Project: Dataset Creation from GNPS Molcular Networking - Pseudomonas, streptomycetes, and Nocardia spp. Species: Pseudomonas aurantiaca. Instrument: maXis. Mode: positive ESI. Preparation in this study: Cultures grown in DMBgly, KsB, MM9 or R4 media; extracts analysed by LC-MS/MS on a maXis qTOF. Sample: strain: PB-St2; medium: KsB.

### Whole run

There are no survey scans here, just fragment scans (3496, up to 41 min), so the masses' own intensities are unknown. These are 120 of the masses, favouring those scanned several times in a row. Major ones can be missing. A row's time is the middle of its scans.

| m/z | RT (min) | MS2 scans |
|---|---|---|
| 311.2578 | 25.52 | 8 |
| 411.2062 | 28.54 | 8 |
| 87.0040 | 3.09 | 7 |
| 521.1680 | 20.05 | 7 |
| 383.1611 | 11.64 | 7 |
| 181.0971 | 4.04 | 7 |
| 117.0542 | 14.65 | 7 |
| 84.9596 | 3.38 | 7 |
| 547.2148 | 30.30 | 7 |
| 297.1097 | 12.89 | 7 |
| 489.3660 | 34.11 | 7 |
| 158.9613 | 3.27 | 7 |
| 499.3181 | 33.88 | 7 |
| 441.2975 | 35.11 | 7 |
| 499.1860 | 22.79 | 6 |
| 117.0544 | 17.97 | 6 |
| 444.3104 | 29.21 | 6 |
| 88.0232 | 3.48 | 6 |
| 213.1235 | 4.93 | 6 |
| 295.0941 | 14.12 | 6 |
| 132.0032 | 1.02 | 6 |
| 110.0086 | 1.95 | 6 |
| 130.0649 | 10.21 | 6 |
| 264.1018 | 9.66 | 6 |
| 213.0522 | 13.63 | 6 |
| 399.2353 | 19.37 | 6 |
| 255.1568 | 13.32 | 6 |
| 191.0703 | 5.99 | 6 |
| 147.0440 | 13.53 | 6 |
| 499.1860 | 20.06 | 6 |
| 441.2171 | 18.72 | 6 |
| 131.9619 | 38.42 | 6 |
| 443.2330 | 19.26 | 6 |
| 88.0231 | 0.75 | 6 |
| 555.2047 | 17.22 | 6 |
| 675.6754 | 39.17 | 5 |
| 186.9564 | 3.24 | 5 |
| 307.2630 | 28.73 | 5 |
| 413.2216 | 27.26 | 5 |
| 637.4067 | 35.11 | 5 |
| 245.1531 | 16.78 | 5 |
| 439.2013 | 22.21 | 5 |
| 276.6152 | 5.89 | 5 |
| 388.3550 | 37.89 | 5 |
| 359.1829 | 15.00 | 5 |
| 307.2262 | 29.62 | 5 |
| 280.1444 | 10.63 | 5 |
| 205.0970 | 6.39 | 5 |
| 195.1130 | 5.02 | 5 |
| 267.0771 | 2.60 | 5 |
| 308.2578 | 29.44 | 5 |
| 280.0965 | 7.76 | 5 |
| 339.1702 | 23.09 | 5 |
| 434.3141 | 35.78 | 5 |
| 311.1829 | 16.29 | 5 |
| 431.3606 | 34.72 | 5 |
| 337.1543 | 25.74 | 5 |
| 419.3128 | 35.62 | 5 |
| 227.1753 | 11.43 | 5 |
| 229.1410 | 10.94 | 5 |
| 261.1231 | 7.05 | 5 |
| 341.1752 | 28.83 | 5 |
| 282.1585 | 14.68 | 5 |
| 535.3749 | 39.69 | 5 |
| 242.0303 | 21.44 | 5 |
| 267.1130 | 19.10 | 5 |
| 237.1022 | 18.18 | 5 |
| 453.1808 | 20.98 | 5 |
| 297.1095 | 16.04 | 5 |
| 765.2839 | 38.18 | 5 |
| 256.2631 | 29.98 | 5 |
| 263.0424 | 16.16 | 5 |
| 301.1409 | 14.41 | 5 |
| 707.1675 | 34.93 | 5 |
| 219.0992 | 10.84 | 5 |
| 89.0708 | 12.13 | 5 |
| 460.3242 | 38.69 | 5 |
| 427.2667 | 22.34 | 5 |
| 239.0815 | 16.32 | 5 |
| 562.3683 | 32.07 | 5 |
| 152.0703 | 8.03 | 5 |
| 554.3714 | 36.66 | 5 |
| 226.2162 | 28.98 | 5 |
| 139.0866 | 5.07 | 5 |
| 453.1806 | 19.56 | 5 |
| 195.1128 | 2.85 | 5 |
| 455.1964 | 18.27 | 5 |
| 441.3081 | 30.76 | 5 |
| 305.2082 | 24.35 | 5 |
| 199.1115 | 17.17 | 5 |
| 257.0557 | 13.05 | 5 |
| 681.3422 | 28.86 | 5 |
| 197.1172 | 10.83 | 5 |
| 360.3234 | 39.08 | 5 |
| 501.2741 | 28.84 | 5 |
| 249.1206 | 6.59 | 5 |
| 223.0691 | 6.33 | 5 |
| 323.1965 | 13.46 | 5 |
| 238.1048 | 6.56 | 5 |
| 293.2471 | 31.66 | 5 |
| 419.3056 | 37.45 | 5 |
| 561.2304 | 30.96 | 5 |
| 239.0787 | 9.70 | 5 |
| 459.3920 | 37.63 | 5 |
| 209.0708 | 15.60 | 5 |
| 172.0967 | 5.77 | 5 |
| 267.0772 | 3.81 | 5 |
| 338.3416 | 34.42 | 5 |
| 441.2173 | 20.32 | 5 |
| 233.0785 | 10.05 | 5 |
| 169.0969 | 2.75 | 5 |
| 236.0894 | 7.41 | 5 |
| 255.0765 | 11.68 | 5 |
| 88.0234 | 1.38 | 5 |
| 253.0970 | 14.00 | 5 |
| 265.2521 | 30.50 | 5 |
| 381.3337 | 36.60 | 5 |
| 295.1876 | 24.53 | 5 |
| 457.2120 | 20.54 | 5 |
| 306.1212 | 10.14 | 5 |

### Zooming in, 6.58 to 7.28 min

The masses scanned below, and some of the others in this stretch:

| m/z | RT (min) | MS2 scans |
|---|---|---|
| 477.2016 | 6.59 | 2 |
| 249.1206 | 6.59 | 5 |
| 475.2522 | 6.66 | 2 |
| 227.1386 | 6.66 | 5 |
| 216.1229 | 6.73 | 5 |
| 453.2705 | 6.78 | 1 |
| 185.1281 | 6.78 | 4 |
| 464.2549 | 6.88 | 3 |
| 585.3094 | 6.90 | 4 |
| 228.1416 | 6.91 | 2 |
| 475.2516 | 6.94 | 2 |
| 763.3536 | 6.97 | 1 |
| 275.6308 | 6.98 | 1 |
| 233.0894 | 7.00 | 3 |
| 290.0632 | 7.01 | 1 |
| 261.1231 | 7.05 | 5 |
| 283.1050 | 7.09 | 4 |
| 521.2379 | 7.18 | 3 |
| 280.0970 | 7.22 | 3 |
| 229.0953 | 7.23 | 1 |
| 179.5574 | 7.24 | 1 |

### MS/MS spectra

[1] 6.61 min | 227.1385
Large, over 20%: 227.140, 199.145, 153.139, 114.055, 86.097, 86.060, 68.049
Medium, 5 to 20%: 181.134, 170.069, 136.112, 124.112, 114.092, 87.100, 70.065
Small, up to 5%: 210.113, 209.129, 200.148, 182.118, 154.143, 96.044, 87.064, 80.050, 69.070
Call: Level 2: cyclo(L-Leu-L-4-Hyp) | C11H18N2O3 | [M+H]+ | C(C(C)C)C1NC(=O)C2CC(O)CN2C1=O No standard was run, so an isomer is possible.
Fragment ions: 227.140 C11H19N2O3+ (precursor) | 210.113 C11H16NO3+ loss of NH3 | 199.145 C10H19N2O2+ loss of CO | 182.118 C10H16NO2+ loss of CH3NO | 181.134 C10H17N2O+ loss of CH2O2 | 170.069 C7H10N2O3+• | 153.139 C9H17N2+ loss of C2H2O3 | 136.112 C9H14N+ loss of C2H5NO3 | 124.112 C8H14N+ | 114.092 C6H12NO+ | 114.055 C5H8NO2+ | 86.097 C5H12N+ | 86.060 C4H8NO+ | 80.050 C5H6N+ | 68.049 C4H6N+

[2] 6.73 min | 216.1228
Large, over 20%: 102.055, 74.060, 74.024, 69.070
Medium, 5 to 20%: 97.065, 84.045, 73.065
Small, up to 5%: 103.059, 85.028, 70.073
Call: C10H18NO4+; most likely C10H17NO4 as [M+H]+. No structure assigned.
Fragment ions: 102.055 C4H8NO2+ | 97.065 C6H9O+ | 85.028 C4H5O2+ | 84.045 C4H6NO+ | 74.060 C3H8NO+ | 74.024 C2H4NO2+ | 73.065 C4H9O+ | 69.070 C5H9+

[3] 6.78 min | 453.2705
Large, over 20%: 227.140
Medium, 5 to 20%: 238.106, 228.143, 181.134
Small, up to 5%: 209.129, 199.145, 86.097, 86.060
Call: Composition C22H37N4O6+; not identified further. Class: Carboxylic acids and derivatives.
Fragment ions: 238.106 C10H14N4O3+• | 227.140 C11H19N2O3+ | 181.134 C10H17N2O+ | 86.097 C5H12N+ | 86.060 C4H8NO+

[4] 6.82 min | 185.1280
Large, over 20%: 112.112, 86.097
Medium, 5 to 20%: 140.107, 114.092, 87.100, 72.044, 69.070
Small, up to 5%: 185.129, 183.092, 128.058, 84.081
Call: C9H17N2O2+; most likely C9H16N2O2 as [M+H]+. No structure assigned. Class: Carboxylic acids and derivatives.
Possible structures for C9H16N2O2 [M+H]+ (probability): 0.32 3-[(2S)-Butan-2-yl]-6-methylpiperazine-2,5-dione, CCC(C)C1NC(=O)C(C)NC1=O | 0.07 3-methyl-6-(2-methylpropyl)piperazine-2,5-dione, CC(C)CC1NC(=O)C(C)NC1=O | 0.61 other
Fragment ions: 185.129 C9H17N2O2+ (precursor) | 140.107 C8H14NO+ loss of CH3NO | 114.092 C6H12NO+ loss of C3H5NO | 112.112 C7H14N+ loss of C2H3NO2 | 86.097 C5H12N+ loss of C4H5NO2 | 72.044 C3H6NO+ | 69.070 C5H9+

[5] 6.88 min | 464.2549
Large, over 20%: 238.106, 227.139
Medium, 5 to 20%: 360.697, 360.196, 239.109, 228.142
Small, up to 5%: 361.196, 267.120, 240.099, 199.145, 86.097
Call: Tentative formulas, best first: C22H39N3NaO4S+, score 0.09. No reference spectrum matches.

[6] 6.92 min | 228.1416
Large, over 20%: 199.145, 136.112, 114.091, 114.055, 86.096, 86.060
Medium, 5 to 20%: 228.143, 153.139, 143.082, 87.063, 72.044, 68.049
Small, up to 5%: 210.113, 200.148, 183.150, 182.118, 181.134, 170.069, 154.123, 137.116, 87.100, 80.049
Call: Tentative formulas, best first: C12H22NOS+, score 0.74. Top candidate: [M+H]+ of C12H21NOS. Under C12H22NOS+: peaks explained: 136.112 C9H14N+, 114.091 C6H12NO+, 86.096 C5H12N+, 86.060 C4H8NO+, 72.044 C3H6NO+, 68.049 C4H6N+. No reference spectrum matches.

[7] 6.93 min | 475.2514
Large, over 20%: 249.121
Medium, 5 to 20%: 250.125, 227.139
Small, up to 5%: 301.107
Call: Composition C22H36N4NaO6+; not identified further. Class: Carboxylic acids and derivatives.
Fragment ions: 249.121 C11H18N2NaO3+ | 227.139 C11H19N2O3+

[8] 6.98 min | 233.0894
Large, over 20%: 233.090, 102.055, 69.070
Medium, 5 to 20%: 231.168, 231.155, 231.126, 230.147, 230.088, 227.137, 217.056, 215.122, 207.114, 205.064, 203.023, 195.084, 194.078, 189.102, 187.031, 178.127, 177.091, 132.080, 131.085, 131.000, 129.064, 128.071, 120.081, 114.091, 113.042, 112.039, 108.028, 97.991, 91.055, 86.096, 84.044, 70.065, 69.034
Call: Low-mass fragments fit 132.080 C9H10N+, 128.071 C6H10NO2+, 120.081 C8H10N+, 102.055 C4H8NO2+, 91.055 C7H7+, 86.096 C5H12N+, 84.044 C4H6NO+, 70.065 C4H8N+, 69.070 C5H9+, 69.034 C4H5O+. No confident formula. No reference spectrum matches.

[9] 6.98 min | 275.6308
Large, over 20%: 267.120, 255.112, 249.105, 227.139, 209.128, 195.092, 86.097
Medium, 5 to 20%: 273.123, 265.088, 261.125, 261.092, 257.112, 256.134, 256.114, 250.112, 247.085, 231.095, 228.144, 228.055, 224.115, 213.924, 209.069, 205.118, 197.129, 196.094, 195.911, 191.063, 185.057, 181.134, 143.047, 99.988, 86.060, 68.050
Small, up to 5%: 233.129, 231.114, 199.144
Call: Low-mass fragments fit 68.050 C4H6N+. No confident formula. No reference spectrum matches.

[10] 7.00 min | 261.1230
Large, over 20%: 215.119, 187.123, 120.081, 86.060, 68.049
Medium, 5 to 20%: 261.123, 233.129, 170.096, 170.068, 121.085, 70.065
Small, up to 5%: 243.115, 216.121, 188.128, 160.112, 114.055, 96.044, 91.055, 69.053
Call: Likely cyclo(-L-Phe-D-6-Hyp), O=C1C(Cc2ccccc2)N=C(O)C2(O)CCCN12 or a close isomer (C14H16N2O3, [M+H]+). Class: Carboxylic acids and derivatives.
Fragment ions: 261.123 C14H17N2O3+ (precursor) | 233.129 C13H17N2O2+ loss of CO | 215.119 C13H15N2O+ loss of CH2O2 | 187.123 C12H15N2+ loss of C2H2O3 | 170.096 C12H12N+ loss of C2H5NO3 | 120.081 C8H10N+ | 86.060 C4H8NO+ | 70.065 C4H8N+ | 68.049 C4H6N+

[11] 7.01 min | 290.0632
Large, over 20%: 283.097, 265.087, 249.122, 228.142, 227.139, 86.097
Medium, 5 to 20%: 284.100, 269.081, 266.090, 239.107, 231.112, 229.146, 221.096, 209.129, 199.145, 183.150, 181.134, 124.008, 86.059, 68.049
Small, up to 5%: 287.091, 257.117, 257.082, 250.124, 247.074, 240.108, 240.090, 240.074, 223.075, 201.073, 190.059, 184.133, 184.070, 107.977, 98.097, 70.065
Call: Tentative composition C12H13NNaO6+. Another ion of the same compound would help confirm this. Some main peaks are unassigned, so the spectrum may be mixed.

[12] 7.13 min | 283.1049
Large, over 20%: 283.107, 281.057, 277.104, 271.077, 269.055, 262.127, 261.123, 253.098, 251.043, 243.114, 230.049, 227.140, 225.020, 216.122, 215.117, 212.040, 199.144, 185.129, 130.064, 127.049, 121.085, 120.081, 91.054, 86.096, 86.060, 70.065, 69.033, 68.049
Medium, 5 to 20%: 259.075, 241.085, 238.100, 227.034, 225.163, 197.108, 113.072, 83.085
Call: Composition C14H16N2NaO3+; not identified further. Another ion of the same compound would help confirm this. Some main peaks are unassigned, so the spectrum may be mixed.

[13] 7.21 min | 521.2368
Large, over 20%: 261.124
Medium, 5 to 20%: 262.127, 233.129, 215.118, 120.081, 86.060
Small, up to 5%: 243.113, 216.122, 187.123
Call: Composition C28H33N4O6+; not identified further. Class: Carboxylic acids and derivatives.
Fragment ions: 261.124 C14H17N2O3+ | 233.129 C13H17N2O2+ | 215.118 C13H15N2O+ | 187.123 C12H15N2+ | 120.081 C8H10N+ | 86.060 C4H8NO+

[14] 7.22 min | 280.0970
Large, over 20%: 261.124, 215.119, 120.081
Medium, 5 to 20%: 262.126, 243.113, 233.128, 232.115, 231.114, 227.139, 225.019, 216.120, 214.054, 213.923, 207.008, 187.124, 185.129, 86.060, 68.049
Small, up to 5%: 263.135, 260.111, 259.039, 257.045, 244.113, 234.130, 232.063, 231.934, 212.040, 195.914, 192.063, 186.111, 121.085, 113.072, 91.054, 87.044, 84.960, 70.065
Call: Low-mass fragments fit 86.060 C4H8NO+, 68.049 C4H6N+. No confident formula. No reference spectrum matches.

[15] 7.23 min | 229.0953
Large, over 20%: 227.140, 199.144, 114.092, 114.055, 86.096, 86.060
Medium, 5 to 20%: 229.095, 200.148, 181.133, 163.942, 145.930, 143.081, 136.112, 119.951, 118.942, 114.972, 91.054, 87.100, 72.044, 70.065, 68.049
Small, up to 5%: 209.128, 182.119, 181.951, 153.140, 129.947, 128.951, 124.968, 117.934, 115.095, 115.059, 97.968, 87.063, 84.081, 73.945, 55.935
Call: Low-mass fragments fit 136.112 C9H14N+, 114.092 C6H12NO+, 114.055 C5H8NO2+, 91.054 C7H7+, 86.096 C5H12N+, 86.060 C4H8NO+, 72.044 C3H6NO+, 70.065 C4H8N+, 68.049 C4H6N+. No confident formula. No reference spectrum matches.

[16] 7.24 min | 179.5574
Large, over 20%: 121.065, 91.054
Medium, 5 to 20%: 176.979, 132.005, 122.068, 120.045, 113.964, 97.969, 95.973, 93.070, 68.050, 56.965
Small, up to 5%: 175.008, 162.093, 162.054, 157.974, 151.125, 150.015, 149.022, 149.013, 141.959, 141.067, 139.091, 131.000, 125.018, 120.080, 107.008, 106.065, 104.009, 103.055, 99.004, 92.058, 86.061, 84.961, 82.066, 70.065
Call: No confident formula. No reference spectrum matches.

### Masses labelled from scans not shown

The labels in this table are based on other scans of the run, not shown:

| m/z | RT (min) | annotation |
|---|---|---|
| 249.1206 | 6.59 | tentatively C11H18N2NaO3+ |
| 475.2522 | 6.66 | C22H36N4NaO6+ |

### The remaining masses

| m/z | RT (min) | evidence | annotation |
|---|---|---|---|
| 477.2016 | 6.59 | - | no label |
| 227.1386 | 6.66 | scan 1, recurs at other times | putatively cyclo(L-Leu-L-4-Hyp) or an isomer, C11H18N2O3 [M+H]+ (perhaps background, or a peak's tail) |
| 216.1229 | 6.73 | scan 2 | probably C10H17NO4 [M+H]+ |
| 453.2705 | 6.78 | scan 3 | C22H37N4O6+ |
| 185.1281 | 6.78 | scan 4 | probably C9H16N2O2 [M+H]+ |
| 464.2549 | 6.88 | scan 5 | no label |
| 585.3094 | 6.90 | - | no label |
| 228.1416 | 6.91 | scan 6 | no label |
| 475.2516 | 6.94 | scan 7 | C22H36N4NaO6+ |
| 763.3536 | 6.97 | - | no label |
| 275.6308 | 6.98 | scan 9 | no label |
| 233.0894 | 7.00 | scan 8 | no label |
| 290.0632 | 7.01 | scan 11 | tentatively C12H13NNaO6+ (the spectrum may be mixed) |
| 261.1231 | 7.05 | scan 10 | likely cyclo(-L-Phe-D-6-Hyp) or an isomer, C14H16N2O3 [M+H]+ |
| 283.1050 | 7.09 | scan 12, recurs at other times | probably C14H16N2NaO3+ (the spectrum may be mixed) (perhaps background, or a peak's tail) |
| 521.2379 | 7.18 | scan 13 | C28H33N4O6+ |
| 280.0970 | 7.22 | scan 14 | no label |
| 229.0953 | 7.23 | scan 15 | no label |
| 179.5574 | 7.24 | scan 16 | no label |